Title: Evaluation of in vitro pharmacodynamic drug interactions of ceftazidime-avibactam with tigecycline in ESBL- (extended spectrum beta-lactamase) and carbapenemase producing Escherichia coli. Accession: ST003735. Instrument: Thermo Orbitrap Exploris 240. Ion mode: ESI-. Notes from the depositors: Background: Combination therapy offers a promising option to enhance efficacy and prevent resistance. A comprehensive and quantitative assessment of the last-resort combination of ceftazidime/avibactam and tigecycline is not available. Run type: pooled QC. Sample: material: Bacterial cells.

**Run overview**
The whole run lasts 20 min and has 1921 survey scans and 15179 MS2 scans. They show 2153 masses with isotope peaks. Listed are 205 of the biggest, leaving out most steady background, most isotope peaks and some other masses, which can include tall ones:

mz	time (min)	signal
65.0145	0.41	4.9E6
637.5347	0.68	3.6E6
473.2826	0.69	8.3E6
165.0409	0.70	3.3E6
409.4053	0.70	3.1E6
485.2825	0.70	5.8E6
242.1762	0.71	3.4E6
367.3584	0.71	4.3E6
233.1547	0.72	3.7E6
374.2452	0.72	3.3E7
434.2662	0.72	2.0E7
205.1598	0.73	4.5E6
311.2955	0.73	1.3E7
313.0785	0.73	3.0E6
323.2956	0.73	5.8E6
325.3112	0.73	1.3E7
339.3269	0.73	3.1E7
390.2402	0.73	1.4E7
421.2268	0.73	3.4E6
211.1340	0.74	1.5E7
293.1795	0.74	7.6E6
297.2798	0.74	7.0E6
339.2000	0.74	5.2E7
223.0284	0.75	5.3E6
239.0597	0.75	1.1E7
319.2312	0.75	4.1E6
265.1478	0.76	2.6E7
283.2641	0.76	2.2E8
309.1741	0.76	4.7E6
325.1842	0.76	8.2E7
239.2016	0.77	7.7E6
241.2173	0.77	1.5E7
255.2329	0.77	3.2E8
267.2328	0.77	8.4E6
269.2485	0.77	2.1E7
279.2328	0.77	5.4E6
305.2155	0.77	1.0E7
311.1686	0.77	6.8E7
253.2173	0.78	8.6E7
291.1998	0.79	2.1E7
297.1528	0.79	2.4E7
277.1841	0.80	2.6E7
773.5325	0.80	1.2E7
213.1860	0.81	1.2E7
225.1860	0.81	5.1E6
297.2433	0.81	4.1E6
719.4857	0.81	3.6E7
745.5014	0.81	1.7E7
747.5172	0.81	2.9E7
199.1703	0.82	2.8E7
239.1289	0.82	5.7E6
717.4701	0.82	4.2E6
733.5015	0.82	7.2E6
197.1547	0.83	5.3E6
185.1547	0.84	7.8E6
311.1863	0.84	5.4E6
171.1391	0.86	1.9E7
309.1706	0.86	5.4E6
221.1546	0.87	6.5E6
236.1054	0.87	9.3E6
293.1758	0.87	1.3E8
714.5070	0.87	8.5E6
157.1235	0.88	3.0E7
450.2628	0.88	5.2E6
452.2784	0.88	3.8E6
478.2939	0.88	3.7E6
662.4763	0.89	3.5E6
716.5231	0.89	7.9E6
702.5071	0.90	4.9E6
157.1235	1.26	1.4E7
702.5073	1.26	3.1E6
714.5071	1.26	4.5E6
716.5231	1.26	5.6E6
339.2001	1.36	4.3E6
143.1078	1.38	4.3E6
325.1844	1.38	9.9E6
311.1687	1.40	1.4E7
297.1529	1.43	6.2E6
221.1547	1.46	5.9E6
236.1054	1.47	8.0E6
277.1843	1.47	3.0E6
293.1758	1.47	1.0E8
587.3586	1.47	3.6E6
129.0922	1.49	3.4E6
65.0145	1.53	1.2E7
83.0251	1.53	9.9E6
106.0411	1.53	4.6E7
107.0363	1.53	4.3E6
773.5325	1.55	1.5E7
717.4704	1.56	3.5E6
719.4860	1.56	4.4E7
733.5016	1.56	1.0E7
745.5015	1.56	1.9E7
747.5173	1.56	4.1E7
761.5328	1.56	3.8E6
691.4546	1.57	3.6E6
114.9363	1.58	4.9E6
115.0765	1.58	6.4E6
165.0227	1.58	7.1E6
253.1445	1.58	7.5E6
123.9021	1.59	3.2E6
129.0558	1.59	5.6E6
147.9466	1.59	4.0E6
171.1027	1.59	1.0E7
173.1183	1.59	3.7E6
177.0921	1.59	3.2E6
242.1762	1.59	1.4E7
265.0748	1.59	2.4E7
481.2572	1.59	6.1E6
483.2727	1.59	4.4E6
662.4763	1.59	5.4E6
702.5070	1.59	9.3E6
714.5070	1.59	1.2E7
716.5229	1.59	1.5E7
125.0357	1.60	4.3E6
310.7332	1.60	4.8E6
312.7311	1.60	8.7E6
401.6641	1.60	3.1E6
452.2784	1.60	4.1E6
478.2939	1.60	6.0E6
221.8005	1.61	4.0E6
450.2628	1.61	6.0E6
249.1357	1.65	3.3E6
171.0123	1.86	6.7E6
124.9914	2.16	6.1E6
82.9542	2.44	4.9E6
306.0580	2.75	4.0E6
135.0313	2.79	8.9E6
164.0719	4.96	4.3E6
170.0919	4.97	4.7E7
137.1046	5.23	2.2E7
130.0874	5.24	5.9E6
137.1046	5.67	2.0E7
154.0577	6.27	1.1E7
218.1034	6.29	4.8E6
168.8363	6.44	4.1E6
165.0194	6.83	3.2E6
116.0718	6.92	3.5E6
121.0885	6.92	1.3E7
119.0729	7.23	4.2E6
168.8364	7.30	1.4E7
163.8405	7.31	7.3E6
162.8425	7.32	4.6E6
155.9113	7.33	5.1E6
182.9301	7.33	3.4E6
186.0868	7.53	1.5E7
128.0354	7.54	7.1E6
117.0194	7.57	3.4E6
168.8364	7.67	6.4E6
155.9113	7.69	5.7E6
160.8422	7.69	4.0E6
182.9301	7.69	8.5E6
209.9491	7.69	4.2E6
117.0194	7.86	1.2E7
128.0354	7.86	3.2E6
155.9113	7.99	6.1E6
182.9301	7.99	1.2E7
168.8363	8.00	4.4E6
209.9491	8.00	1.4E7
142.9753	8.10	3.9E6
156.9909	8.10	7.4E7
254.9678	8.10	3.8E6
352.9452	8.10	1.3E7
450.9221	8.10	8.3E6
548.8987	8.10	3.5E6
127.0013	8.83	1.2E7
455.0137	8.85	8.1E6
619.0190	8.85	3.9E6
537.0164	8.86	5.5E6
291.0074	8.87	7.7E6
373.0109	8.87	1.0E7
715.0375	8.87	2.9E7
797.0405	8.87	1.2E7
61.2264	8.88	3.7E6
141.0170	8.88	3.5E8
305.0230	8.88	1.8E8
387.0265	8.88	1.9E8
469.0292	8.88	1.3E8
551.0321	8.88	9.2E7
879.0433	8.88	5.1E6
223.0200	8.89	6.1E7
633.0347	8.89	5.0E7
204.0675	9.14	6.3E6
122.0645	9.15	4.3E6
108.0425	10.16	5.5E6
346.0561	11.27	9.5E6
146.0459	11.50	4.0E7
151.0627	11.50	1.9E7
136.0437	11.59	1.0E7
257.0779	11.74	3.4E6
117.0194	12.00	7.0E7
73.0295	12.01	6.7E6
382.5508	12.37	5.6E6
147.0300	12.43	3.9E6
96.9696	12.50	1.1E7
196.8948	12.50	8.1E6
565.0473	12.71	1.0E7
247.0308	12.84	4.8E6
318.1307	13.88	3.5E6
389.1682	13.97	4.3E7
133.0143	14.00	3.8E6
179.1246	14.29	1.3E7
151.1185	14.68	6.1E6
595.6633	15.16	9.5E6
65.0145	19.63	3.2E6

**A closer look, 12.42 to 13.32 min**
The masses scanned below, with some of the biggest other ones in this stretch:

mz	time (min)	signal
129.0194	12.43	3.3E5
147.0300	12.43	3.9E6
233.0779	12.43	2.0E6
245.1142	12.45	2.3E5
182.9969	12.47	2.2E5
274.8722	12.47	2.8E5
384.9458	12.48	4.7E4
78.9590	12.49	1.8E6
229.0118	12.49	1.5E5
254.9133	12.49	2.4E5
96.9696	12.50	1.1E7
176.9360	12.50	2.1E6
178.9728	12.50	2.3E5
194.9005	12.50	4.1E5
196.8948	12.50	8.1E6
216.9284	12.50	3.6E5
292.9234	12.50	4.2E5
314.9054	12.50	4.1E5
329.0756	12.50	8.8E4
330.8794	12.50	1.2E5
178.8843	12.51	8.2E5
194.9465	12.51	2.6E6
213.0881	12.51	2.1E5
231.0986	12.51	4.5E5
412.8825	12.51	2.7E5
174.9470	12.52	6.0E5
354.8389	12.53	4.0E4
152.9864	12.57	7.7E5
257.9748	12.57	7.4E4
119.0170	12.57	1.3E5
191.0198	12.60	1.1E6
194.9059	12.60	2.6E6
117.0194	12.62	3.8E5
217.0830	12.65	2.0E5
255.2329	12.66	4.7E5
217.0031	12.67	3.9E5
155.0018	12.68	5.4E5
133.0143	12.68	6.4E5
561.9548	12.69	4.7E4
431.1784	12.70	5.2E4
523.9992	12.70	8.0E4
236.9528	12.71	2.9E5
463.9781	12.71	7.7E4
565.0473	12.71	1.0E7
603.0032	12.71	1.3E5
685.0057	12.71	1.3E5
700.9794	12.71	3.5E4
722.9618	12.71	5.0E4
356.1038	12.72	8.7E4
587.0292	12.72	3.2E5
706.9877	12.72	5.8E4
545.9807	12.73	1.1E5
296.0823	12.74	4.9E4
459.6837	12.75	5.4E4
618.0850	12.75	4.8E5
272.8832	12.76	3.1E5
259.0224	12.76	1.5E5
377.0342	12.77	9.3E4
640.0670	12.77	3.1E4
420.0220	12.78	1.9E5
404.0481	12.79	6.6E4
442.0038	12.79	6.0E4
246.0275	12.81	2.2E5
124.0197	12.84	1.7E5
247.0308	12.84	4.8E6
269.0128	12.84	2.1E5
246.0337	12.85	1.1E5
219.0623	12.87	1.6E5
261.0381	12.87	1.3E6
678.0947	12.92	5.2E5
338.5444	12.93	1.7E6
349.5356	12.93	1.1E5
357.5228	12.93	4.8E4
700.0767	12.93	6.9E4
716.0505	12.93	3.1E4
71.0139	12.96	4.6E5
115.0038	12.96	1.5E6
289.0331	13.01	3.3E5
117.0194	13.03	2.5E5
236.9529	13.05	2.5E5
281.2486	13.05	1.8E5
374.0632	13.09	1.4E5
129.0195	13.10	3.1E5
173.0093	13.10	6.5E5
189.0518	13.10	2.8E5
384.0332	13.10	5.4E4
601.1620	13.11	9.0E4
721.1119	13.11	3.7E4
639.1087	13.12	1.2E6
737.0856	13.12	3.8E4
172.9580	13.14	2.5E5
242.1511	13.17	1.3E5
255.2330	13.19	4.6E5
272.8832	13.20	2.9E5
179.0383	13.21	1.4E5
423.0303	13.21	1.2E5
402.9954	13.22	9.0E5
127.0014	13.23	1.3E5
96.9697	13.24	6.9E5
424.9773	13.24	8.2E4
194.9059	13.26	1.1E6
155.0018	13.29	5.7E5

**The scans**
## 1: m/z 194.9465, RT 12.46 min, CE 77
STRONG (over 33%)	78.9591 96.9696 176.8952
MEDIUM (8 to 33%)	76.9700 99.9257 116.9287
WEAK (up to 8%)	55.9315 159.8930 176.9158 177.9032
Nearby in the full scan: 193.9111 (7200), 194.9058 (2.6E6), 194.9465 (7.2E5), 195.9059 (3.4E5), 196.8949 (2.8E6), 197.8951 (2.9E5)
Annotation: Reads as inorganic or metal-containing ion. (p = 0.80) The spectrum may be mixed.

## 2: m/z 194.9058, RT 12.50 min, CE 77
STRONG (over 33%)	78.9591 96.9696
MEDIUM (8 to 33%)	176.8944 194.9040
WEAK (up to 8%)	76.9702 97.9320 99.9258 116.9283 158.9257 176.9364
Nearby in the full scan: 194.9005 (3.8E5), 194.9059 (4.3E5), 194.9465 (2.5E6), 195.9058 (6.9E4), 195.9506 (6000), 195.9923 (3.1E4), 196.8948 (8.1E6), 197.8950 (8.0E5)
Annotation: Reads as inorganic or metal-containing ion. (p = 0.80) The spectrum may be mixed.

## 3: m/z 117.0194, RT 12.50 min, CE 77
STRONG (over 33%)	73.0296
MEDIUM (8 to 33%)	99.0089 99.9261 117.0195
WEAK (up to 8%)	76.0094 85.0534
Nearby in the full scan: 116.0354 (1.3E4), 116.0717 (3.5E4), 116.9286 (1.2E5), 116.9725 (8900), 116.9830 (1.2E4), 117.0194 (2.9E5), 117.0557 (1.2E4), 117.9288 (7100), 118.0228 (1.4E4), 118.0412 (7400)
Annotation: [M-H]- of C4H6O4; best candidate, uncertain: Succinic acid, O=C(O)CCC(=O)O. (p = 0.60).
Possible structures for C4H6O4 [M-H]- (probability):
Succinic acid, O=C(O)CCC(=O)O, p=0.60
not listed, p=0.40
Peaks:
m/z 117.0195 precursor
m/z 99.0089 C4H3O3- (loss of H2O)
m/z 73.0296 C3H5O2- (loss of CO2)

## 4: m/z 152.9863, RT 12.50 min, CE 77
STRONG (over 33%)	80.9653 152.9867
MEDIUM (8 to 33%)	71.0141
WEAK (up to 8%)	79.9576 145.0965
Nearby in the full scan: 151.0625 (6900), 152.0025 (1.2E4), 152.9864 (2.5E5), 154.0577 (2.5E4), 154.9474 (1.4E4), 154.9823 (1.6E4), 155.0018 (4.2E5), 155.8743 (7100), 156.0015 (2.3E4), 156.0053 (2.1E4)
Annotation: [M-H]- of C3H6O5S; best candidate, uncertain: 3-Sulfopropanoic acid, O=C(O)CCS(=O)(=O)O. (p = 0.58). Class: Organic sulfonic acids and derivatives.
Possible structures for C3H6O5S [M-H]- (probability):
3-Sulfopropanoic acid, O=C(O)CCS(=O)(=O)O, p=0.58
3-hydroxy-2-oxopropane-1-sulfonic acid, O=C(CO)CS(=O)(=O)O, p=0.05
not listed, p=0.37
Peaks:
m/z 152.9867 precursor
m/z 80.9653 HO3S- (loss of C3H4O2)
m/z 71.0141 C3H3O2- (loss of H2O3S)

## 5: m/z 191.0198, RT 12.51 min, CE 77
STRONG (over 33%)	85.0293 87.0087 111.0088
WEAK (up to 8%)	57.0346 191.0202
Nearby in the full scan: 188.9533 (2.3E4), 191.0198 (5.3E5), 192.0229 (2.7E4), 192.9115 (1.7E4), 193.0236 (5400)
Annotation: [M-H]- of C6H8O7; best candidate, uncertain: Citric acid, O=C(O)CC(O)(CC(=O)O)C(=O)O. (p = 0.52). Class: Carboxylic acids and derivatives.
Possible structures for C6H8O7 [M-H]- (probability):
Citric acid, O=C(O)CC(O)(CC(=O)O)C(=O)O, p=0.52
not listed, p=0.48
Peaks:
m/z 191.0202 precursor
m/z 111.0088 C5H3O3- (loss of CH4O4)
m/z 87.0087 C3H3O3-
m/z 85.0293 C4H5O2-
m/z 57.0346 C3H5O-

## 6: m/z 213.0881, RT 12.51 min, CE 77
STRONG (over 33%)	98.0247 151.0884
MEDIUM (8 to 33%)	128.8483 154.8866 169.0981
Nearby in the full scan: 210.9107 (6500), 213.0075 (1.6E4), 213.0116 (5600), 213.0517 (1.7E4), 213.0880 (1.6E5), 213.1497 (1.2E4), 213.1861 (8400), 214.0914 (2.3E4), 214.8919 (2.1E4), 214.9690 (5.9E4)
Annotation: Likely formula C9H14N2O4 ([M-H]-, ion C9H13N2O4-). (p = 0.90). Class: Carboxylic acids and derivatives.
Possible structures for C9H14N2O4 [M-H]- (probability):
5-amino-2-(2,5-dioxopyrrolidin-1-yl)pentanoic acid, NCCCC(C(=O)O)N1C(=O)CCC1=O, p=0.29
4-oxo-4-[(2-oxopiperidin-3-yl)amino]butanoic acid, O=C(O)CCC(=O)NC1CCCNC1=O, p=0.16
5-amino-2-[[(E)-4-oxobut-2-enoyl]amino]pentanoic acid, NCCCC(NC(=O)C=CC=O)C(=O)O, p=0.05
not listed, p=0.50
Peaks:
m/z 169.0981 C8H13N2O2- (loss of CO2)
m/z 151.0884 C8H11N2O- (loss of CH2O3)
m/z 98.0247 C4H4NO2-

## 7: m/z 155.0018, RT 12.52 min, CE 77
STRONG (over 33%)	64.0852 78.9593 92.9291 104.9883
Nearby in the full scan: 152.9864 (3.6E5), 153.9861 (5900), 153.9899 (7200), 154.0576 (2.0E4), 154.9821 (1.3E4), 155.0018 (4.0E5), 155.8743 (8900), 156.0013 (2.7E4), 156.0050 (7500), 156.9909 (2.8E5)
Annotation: Ion formula probably C3H7O5S-. A better scan would help confirm this. Some main peaks are unassigned, so the spectrum may be mixed.

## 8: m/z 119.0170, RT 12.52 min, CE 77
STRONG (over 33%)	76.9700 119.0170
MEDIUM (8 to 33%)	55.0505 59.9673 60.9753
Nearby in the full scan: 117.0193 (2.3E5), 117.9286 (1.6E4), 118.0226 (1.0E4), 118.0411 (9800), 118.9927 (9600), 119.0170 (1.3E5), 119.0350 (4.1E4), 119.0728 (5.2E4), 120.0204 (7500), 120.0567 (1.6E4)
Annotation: Ion formula probably C4H7O2S-. (p = 0.51). Class: Sulfonyls.
Peaks:
m/z 119.0170 precursor
m/z 76.9700 CHO2S- (loss of C3H6)
m/z 60.9753 CHOS- (loss of C3H6O)

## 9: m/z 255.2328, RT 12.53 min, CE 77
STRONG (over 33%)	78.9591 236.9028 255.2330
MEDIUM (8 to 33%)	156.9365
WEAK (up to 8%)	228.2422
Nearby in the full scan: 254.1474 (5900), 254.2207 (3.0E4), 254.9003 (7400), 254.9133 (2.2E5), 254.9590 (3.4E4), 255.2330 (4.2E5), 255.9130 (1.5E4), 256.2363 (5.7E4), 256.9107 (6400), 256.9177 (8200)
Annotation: Ion formula probably C16H31O2-.

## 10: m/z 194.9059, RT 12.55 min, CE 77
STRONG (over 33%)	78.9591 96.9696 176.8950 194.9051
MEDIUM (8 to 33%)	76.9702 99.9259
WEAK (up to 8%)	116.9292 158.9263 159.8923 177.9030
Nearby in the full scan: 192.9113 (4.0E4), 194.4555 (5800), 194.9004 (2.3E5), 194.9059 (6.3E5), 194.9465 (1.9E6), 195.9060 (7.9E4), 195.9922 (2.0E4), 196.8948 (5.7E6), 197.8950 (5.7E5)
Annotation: Reads as inorganic or metal-containing ion. (p = 0.80) The spectrum may be mixed.

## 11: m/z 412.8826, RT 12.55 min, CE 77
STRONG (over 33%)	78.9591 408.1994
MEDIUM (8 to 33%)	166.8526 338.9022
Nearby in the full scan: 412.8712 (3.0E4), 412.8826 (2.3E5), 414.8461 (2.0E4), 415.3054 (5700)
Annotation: Reads as inorganic or metal-containing ion. (p = 0.65)

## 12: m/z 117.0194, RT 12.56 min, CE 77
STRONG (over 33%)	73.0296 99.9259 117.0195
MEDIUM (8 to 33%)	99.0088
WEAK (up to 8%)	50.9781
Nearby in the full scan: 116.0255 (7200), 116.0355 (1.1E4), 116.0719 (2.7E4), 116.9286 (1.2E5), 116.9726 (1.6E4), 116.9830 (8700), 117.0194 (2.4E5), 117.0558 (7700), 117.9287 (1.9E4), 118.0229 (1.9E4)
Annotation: [M-H]- of C4H6O4; best candidate, uncertain: Succinic acid, O=C(O)CCC(=O)O. (p = 0.60).
Possible structures for C4H6O4 [M-H]- (probability):
Succinic acid, O=C(O)CCC(=O)O, p=0.60
not listed, p=0.40
Peaks:
m/z 117.0195 precursor
m/z 99.0088 C4H3O3- (loss of H2O)
m/z 73.0296 C3H5O2- (loss of CO2)

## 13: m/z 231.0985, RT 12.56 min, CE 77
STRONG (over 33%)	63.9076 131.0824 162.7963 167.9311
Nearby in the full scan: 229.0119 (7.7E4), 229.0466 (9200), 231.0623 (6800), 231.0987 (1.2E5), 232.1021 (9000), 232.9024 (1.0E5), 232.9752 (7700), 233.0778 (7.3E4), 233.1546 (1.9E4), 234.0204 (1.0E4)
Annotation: Likely formula C9H16N2O5 ([M-H]-, ion C9H15N2O5-). Some main peaks are unassigned, so the spectrum may be mixed.

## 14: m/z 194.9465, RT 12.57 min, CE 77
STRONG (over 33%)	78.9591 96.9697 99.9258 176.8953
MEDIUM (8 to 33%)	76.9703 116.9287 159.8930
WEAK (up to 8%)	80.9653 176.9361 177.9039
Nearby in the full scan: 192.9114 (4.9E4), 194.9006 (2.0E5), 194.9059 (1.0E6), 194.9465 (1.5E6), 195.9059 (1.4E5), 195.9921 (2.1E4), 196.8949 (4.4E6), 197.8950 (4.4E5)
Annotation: Reads as inorganic or metal-containing ion. (p = 0.80)

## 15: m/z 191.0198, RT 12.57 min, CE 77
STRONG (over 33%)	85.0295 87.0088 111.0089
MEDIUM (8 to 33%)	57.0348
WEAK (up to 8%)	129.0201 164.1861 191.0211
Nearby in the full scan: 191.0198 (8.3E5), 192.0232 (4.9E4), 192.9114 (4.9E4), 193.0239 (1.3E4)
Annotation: C6H8O7, seen as [M-H]-. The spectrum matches Citric acid, O=C(O)CC(O)(CC(=O)O)C(=O)O (MSI level 2).
Peaks:
m/z 191.0211 precursor
m/z 129.0201 C5H5O4- (loss of CH2O3)
m/z 111.0089 C5H3O3- (loss of CH4O4)
m/z 87.0088 C3H3O3-
m/z 85.0295 C4H5O2-
m/z 57.0348 C3H5O-

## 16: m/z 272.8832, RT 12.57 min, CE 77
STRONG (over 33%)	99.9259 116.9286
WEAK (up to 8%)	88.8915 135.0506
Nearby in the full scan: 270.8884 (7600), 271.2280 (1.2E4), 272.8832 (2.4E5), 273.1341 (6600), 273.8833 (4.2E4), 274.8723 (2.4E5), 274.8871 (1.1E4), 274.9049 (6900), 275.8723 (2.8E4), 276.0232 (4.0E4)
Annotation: Reads as inorganic or metal-containing ion. (p = 0.65)

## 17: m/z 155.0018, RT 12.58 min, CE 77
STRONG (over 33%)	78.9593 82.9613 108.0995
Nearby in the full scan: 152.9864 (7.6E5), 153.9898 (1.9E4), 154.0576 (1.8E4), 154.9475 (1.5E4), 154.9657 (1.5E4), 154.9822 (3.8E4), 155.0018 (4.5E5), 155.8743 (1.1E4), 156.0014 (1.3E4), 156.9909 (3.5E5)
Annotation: Ion formula probably C3H7O5S-. A better scan would help confirm this. Some main peaks are unassigned, so the spectrum may be mixed.

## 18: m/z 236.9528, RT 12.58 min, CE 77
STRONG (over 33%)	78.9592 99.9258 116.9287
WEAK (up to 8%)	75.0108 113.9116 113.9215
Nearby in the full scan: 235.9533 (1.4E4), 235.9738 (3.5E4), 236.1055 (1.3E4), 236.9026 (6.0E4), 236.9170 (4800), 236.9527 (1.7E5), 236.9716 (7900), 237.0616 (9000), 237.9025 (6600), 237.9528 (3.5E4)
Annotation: Reads as inorganic or metal-containing ion. A better scan would help confirm this. (p = 0.78)

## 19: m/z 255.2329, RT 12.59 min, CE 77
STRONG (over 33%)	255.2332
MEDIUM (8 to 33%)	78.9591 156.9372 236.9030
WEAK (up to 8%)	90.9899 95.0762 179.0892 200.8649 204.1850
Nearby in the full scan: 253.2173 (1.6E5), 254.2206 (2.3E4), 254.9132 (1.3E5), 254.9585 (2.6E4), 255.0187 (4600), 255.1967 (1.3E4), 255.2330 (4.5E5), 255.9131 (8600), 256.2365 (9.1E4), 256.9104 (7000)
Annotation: Ion formula probably C16H31O2-.

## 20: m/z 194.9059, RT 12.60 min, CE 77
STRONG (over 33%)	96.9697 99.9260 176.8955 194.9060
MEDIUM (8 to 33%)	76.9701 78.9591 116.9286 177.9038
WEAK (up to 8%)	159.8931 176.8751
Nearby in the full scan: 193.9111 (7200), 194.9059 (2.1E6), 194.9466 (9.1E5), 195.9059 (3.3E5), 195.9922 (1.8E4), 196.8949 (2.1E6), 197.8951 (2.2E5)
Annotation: Reads as inorganic or metal-containing ion. (p = 0.80)

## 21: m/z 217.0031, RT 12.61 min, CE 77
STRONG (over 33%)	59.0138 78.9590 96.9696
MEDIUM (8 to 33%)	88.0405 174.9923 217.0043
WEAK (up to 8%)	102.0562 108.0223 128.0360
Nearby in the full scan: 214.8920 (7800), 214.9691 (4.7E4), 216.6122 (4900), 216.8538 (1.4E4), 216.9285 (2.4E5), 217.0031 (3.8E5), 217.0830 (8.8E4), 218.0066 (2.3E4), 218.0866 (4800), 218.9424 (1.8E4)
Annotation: Reads as inorganic or metal-containing ion. A better scan would help confirm this. (p = 0.78)

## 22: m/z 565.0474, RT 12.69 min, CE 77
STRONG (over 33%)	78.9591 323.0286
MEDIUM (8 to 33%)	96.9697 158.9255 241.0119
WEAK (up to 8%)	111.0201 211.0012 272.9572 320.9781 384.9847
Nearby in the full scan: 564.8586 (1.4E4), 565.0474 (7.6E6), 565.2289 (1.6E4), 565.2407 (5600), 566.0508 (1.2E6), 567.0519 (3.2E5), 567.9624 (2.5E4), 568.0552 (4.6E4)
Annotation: Level 2: Uridine diphosphate glucose | C15H24N2O17P2 | [M-H]- | O=c1ccn(C2OC(COP(=O)(O)OP(=O)(O)OC3OC(CO)C(O)C(O)C3O)C(O)C2O)c(=O)[nH]1 No standard was run, so an isomer is possible. Belongs to Nucleosides, nucleotides, and analogues / Pyrimidine nucleotides.
Peaks:
m/z 384.9847 C9H11N2O11P2-
m/z 323.0286 C9H12N2O9P-
m/z 320.9781 C6H11O11P2-
m/z 272.9572 C5H7O9P2-
m/z 241.0119 C6H10O8P-
m/z 211.0012 C5H8O7P-
m/z 111.0201 C4H3N2O2-
m/z 96.9697 H2O4P-
m/z 78.9591 O3P-

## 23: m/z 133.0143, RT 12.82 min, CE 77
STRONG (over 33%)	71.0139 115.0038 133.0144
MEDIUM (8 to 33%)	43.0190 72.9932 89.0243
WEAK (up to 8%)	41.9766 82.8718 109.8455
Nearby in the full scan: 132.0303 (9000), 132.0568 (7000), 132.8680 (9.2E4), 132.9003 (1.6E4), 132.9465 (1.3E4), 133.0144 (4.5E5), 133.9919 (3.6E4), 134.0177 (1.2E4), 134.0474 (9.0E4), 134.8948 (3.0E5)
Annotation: [M-H]- of Malic acid (C4H6O5); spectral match. O=C(O)CC(O)C(=O)O. Belongs to Organic acids and derivatives / Hydroxy acids and derivatives.
Peaks:
m/z 133.0144 precursor
m/z 115.0038 C4H3O4- (loss of H2O)
m/z 89.0243 C3H5O3- (loss of CO2)
m/z 72.9932 C2HO3- (loss of C2H4O2)
m/z 71.0139 C3H3O2- (loss of CH2O3)
m/z 43.0190 C2H3O- (loss of C2H2O4)

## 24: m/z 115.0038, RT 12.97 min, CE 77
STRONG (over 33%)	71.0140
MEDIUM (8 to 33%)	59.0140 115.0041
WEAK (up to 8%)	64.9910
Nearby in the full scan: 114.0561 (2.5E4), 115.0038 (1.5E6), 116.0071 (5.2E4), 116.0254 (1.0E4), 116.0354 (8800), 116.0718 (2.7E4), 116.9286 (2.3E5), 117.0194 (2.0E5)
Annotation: Composition C4H3O4-; not identified further. May be an in-source fragment. (p = 1.00).
Peaks:
m/z 115.0041 precursor
m/z 71.0140 C3H3O2- (loss of CO2)
m/z 59.0140 C2H3O2- (loss of C2O2)

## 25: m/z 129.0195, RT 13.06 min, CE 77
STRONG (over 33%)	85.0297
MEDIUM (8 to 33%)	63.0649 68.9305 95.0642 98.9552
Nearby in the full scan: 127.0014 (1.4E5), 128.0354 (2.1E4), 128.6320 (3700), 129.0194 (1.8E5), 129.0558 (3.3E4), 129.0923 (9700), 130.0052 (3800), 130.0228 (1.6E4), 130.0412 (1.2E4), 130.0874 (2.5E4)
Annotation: Likely formula C5H6O4 ([M-H]-, ion C5H5O4-). (p = 0.92).
Peaks:
m/z 85.0297 C4H5O2- (loss of CO2)

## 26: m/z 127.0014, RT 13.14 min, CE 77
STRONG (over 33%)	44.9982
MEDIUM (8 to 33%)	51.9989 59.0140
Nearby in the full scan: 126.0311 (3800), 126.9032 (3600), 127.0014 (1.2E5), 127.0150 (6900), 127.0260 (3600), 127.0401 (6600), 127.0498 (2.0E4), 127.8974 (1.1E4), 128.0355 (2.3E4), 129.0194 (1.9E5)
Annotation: Probably not a sample metabolite as such: salt cluster ion, C3H4O4Na-. A better scan would help confirm this. (p = 0.95)

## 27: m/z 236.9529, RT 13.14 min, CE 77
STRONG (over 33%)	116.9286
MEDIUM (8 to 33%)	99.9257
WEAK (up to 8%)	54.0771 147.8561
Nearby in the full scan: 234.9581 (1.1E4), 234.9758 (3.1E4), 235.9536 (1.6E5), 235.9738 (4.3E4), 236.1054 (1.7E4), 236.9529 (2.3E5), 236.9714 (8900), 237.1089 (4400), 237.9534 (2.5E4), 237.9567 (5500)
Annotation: Reads as inorganic or metal-containing ion. (p = 0.65)

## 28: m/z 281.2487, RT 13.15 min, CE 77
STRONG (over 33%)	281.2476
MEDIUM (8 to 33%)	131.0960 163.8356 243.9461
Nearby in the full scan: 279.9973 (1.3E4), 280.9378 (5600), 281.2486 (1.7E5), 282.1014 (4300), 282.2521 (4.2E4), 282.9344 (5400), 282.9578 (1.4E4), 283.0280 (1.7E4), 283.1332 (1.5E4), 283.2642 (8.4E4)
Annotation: Composition C18H33O2-; not identified further.

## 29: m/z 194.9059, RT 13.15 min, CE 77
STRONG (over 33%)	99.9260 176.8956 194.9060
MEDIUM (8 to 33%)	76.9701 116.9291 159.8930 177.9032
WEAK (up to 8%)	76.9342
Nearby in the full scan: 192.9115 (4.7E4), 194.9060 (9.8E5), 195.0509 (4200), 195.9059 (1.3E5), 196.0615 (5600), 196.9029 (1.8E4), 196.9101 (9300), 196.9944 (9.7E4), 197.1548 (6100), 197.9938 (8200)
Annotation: Reads as inorganic or metal-containing ion. (p = 0.80)

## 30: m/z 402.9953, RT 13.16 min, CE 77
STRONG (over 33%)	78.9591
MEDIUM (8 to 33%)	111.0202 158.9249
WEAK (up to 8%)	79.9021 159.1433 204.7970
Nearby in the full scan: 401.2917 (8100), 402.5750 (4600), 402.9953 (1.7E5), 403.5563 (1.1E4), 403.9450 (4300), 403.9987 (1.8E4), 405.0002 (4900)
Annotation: Likely Uridine 5'-diphosphate, O=c1ccn(C2OC(COP(=O)(O)OP(=O)(O)O)C(O)C2O)c(=O)[nH]1 (C9H14N2O12P2, [M-H]-). (p = 0.72).
Possible structures for C9H14N2O12P2 [M-H]- (probability):
Uridine 5'-diphosphate, O=c1ccn(C2OC(COP(=O)(O)OP(=O)(O)O)C(O)C2O)c(=O)[nH]1, p=0.72
not listed, p=0.28
Peaks:
m/z 111.0202 C4H3N2O2- (piece *n1ccc(=O)[nH]c1=O)
m/z 78.9591 O3P- metaphosphate

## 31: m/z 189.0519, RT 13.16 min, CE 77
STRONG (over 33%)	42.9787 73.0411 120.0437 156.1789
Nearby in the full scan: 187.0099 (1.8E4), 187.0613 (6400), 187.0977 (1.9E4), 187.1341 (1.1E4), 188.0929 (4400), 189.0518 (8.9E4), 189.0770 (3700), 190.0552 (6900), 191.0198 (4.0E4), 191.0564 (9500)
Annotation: Likely formula C6H10N2O5 ([M-H]-, ion C6H9N2O5-). (p = 0.76).
Possible structures for C6H10N2O5 [M-H]- (probability):
Glycyl-dl-aspartic acid, NCC(=O)NC(CC(=O)O)C(=O)O, p=0.14
not listed, p=0.86
Peaks:
m/z 73.0411 C2H5N2O-

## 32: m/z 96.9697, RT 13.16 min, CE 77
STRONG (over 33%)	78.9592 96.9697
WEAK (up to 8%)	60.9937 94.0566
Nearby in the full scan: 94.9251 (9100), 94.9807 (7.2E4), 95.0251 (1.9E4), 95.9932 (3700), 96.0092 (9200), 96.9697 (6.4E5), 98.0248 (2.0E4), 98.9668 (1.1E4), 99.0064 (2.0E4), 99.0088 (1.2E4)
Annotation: [M-H]- of CH3ClO3; best candidate, uncertain: chloromethanetriol, OC(O)(O)Cl. (p = 0.56).
Possible structures for CH3ClO3 [M-H]- (probability):
chloromethanetriol, OC(O)(O)Cl, p=0.56
not listed, p=0.44
Peaks:
m/z 96.9697 precursor
m/z 78.9592 CClO2- (loss of H2O)

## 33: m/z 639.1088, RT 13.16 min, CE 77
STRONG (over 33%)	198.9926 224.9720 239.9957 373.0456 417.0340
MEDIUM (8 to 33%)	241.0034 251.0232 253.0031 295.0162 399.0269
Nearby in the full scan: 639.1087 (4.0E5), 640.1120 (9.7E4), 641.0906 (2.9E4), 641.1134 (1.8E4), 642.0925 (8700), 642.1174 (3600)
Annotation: Ion formula probably C26H23N8O8S2-. A better scan would help confirm this. (p = 0.70).
Peaks:
m/z 239.9957 C7H4N4O4S-•

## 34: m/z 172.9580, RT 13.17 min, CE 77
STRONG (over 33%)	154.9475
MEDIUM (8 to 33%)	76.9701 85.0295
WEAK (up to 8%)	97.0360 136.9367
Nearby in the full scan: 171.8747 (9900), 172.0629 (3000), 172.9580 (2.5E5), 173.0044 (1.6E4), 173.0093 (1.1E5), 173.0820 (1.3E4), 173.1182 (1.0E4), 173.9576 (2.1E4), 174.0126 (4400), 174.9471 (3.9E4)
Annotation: Ion formula probably C2H5O5S2-. A better scan would help confirm this. (p = 0.73).
Peaks:
m/z 154.9475 C2H3O4S2- (loss of H2O)
m/z 136.9367 C2HO3S2- (loss of 2 H2O)
m/z 76.9701 CHO2S- (loss of CH4O3S)

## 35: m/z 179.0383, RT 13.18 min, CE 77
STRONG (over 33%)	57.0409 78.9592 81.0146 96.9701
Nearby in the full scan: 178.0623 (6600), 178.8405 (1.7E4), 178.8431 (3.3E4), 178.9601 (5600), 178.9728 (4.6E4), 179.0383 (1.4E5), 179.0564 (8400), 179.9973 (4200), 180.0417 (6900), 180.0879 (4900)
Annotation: Reads as inorganic or metal-containing ion. (p = 0.65)

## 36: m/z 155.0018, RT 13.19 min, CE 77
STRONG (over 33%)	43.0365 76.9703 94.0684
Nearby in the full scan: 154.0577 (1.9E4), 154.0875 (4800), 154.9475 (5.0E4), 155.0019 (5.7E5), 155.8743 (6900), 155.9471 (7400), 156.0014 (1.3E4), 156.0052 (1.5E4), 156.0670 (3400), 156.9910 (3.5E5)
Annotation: Ion formula probably C3H7O5S-. A better scan would help confirm this.

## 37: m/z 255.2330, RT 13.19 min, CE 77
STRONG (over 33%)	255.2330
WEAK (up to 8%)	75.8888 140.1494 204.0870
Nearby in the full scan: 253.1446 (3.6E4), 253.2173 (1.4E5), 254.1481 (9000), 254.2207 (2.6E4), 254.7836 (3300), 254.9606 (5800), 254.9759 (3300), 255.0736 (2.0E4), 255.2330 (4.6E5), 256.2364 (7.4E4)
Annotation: Composition C16H31O2-; not identified further.

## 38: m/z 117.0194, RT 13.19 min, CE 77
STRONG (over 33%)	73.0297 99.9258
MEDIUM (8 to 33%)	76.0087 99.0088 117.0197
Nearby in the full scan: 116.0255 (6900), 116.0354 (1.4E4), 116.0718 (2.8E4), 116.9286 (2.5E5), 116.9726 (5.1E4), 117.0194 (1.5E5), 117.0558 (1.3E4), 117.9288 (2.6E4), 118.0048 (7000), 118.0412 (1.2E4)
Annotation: Composition C4H5O4-; not identified further. The spectrum may be mixed.

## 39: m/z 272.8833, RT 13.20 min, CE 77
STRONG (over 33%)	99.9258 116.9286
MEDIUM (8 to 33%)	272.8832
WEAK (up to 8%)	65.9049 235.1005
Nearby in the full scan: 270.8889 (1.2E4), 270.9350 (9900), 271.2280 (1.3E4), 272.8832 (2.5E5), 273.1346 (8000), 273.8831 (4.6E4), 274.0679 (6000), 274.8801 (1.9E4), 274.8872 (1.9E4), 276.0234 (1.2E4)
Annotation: Reads as inorganic or metal-containing ion. (p = 0.65)

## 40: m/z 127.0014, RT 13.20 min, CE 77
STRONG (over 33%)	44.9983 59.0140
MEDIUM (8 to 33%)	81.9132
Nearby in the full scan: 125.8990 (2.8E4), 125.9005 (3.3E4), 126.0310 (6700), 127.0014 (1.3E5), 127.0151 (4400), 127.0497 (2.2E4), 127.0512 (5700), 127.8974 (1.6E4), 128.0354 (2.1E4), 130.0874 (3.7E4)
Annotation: Probably not a sample metabolite as such: salt cluster ion, C3H4O4Na-. A better scan would help confirm this. (p = 0.94)

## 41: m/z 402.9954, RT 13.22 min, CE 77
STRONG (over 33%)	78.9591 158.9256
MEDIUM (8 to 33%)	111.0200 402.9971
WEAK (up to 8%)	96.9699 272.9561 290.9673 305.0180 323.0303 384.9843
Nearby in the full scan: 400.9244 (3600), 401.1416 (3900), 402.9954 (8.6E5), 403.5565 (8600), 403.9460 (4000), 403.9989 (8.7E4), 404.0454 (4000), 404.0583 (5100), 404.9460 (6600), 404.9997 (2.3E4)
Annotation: [M-H]-, C9H14N2O12P2, O=c1[nH]c(=O)ccn1C1OC(COP(=O)(O)OP(=O)(O)O)C(O)C1O, Uridine 5'-diphosphate [level 2].
Peaks:
m/z 402.9971 precursor
m/z 384.9843 C9H11N2O11P2- (loss of H2O)
m/z 305.0180 C9H10N2O8P- (piece *P(=O)(O)OCC1OC(n2ccc(=O)[nH]c2=O)C(O)C1O)
m/z 290.9673 C5H9O10P2- (piece *C1OC(COP(=O)(O)OP(=O)(O)O)C(O)C1O)
m/z 111.0200 C4H3N2O2- (piece *n1ccc(=O)[nH]c1=O)
m/z 96.9699 H2O4P- dihydrogen phosphate
m/z 78.9591 O3P- metaphosphate

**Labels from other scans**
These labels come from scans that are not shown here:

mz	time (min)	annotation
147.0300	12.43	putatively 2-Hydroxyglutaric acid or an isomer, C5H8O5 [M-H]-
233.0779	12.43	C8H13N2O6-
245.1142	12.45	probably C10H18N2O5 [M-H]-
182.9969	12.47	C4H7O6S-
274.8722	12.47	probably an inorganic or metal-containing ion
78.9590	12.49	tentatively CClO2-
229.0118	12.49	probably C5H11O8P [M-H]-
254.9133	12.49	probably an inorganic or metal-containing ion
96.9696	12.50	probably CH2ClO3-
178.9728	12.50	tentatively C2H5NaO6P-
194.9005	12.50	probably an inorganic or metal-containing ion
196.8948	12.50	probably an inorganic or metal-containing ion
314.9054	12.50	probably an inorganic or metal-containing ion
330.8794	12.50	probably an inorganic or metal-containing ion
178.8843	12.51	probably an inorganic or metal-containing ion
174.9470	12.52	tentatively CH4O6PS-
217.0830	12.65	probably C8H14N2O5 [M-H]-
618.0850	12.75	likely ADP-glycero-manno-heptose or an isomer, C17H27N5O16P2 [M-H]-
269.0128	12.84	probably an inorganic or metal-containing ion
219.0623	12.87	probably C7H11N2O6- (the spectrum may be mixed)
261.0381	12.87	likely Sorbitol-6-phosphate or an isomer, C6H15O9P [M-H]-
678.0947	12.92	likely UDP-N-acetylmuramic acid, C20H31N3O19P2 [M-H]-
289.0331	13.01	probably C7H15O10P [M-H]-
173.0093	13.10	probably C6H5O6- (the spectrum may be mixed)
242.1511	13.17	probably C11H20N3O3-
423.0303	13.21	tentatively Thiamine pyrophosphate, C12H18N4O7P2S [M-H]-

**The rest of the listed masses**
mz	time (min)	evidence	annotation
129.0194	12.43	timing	probably [M-H-H2O]- of the molecule that gives 147.0300 (putatively 2-Hydroxyglutaric acid or an isomer)
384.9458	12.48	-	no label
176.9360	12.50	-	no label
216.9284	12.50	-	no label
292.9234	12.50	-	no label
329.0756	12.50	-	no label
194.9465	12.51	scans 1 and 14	probably an inorganic or metal-containing ion
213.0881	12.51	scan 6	probably C9H14N2O4 [M-H]-
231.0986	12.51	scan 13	probably C9H16N2O5 [M-H]- (the spectrum may be mixed)
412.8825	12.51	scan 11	probably an inorganic or metal-containing ion
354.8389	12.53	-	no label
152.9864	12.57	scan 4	tentatively 3-Sulfopropanoic acid, C3H6O5S [M-H]-
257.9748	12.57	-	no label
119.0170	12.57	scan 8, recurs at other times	tentatively C4H7O2S- (perhaps background, or a peak's tail)
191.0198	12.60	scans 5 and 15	putatively Citric acid, C6H8O7 [M-H]-
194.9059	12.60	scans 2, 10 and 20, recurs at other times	probably an inorganic or metal-containing ion (perhaps background, or a peak's tail)
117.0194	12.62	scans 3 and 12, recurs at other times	tentatively Succinic acid, C4H6O4 [M-H]- (perhaps background, or a peak's tail)
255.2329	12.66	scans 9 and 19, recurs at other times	tentatively C16H31O2- (perhaps background, or a peak's tail)
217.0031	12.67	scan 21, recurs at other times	probably an inorganic or metal-containing ion (perhaps background, or a peak's tail)
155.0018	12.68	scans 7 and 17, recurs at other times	tentatively C3H7O5S- (the spectrum may be mixed) (perhaps background, or a peak's tail)
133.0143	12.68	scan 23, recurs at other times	putatively Malic acid, C4H6O5 [M-H]- (perhaps background, or a peak's tail)
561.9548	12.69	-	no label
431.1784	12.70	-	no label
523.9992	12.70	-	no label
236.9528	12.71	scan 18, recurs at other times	probably an inorganic or metal-containing ion (perhaps background, or a peak's tail)
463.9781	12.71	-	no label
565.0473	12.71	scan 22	putatively Uridine diphosphate glucose or an isomer, C15H24N2O17P2 [M-H]-
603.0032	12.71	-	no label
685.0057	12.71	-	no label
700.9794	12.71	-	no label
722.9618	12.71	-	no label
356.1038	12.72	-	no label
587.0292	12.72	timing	probably [M+Na-2H]- of the molecule that gives 565.0473 (putatively Uridine diphosphate glucose or an isomer)
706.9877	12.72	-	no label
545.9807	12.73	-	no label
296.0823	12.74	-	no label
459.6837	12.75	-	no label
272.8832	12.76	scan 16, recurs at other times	probably an inorganic or metal-containing ion (perhaps background, or a peak's tail)
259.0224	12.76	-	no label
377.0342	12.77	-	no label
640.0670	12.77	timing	probably [M+Na-2H]- of the molecule that gives 618.0850 (likely ADP-glycero-manno-heptose or an isomer)
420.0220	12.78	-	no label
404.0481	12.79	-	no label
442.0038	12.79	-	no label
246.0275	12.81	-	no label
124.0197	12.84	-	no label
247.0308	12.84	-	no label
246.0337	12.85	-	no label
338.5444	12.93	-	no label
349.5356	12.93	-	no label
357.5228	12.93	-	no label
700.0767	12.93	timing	probably [M+Na-2H]- of the molecule that gives 678.0947 (likely UDP-N-acetylmuramic acid)
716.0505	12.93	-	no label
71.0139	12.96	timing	probably an in-source fragment of the molecule that gives 115.0038 (C4H3O4-)
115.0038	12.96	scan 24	C4H3O4-
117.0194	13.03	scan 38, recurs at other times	probably C4H5O4- (the spectrum may be mixed) (perhaps background, or a peak's tail)
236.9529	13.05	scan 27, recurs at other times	probably an inorganic or metal-containing ion (perhaps background, or a peak's tail)
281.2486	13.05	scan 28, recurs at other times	probably C18H33O2- (perhaps background, or a peak's tail)
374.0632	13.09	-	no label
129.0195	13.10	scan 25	probably C5H6O4 [M-H]-
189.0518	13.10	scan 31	probably C6H10N2O5 [M-H]-
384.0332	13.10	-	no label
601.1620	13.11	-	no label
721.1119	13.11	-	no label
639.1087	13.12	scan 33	tentatively C26H23N8O8S2-
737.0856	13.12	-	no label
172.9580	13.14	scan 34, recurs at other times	tentatively C2H5O5S2- (perhaps background, or a peak's tail)
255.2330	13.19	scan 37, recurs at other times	probably C16H31O2- (perhaps background, or a peak's tail)
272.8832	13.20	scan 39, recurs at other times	probably an inorganic or metal-containing ion (perhaps background, or a peak's tail)
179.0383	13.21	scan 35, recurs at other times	probably an inorganic or metal-containing ion (perhaps background, or a peak's tail)
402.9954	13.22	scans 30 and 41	likely Uridine 5'-diphosphate, C9H14N2O12P2 [M-H]-
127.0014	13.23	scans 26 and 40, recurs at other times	probably a salt cluster ion (perhaps background, or a peak's tail)
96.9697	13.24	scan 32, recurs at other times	tentatively chloromethanetriol, CH3ClO3 [M-H]- (perhaps background, or a peak's tail)
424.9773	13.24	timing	probably [M+Na-2H]- of the molecule that gives 402.9954 (likely Uridine 5'-diphosphate)
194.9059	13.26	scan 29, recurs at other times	probably an inorganic or metal-containing ion (perhaps background, or a peak's tail)
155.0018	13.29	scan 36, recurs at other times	tentatively C3H7O5S- (perhaps background, or a peak's tail)

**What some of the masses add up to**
- At 12.43 min, 2 masses probably come from one molecule, putatively 2-Hydroxyglutaric acid or an isomer (C5H8O5): 147.0300 [M-H]- and 129.0194 [M-H-H2O]-.
- At 12.71 min, 2 masses probably come from one molecule, putatively Uridine diphosphate glucose or an isomer (C15H24N2O17P2): 565.0473 [M-H]- and 587.0292 [M+Na-2H]-.
- At 12.75 min, 2 masses probably come from one molecule, likely ADP-glycero-manno-heptose or an isomer (C17H27N5O16P2): 618.0850 [M-H]- and 640.0670 [M+Na-2H]-.
- At 12.92 min, 2 masses probably come from one molecule, likely UDP-N-acetylmuramic acid (C20H31N3O19P2): 678.0947 [M-H]- and 700.0767 [M+Na-2H]-.
- At 13.22 min, 2 masses probably come from one molecule, likely Uridine 5'-diphosphate (C9H14N2O12P2): 402.9954 [M-H]- and 424.9773 [M+Na-2H]-.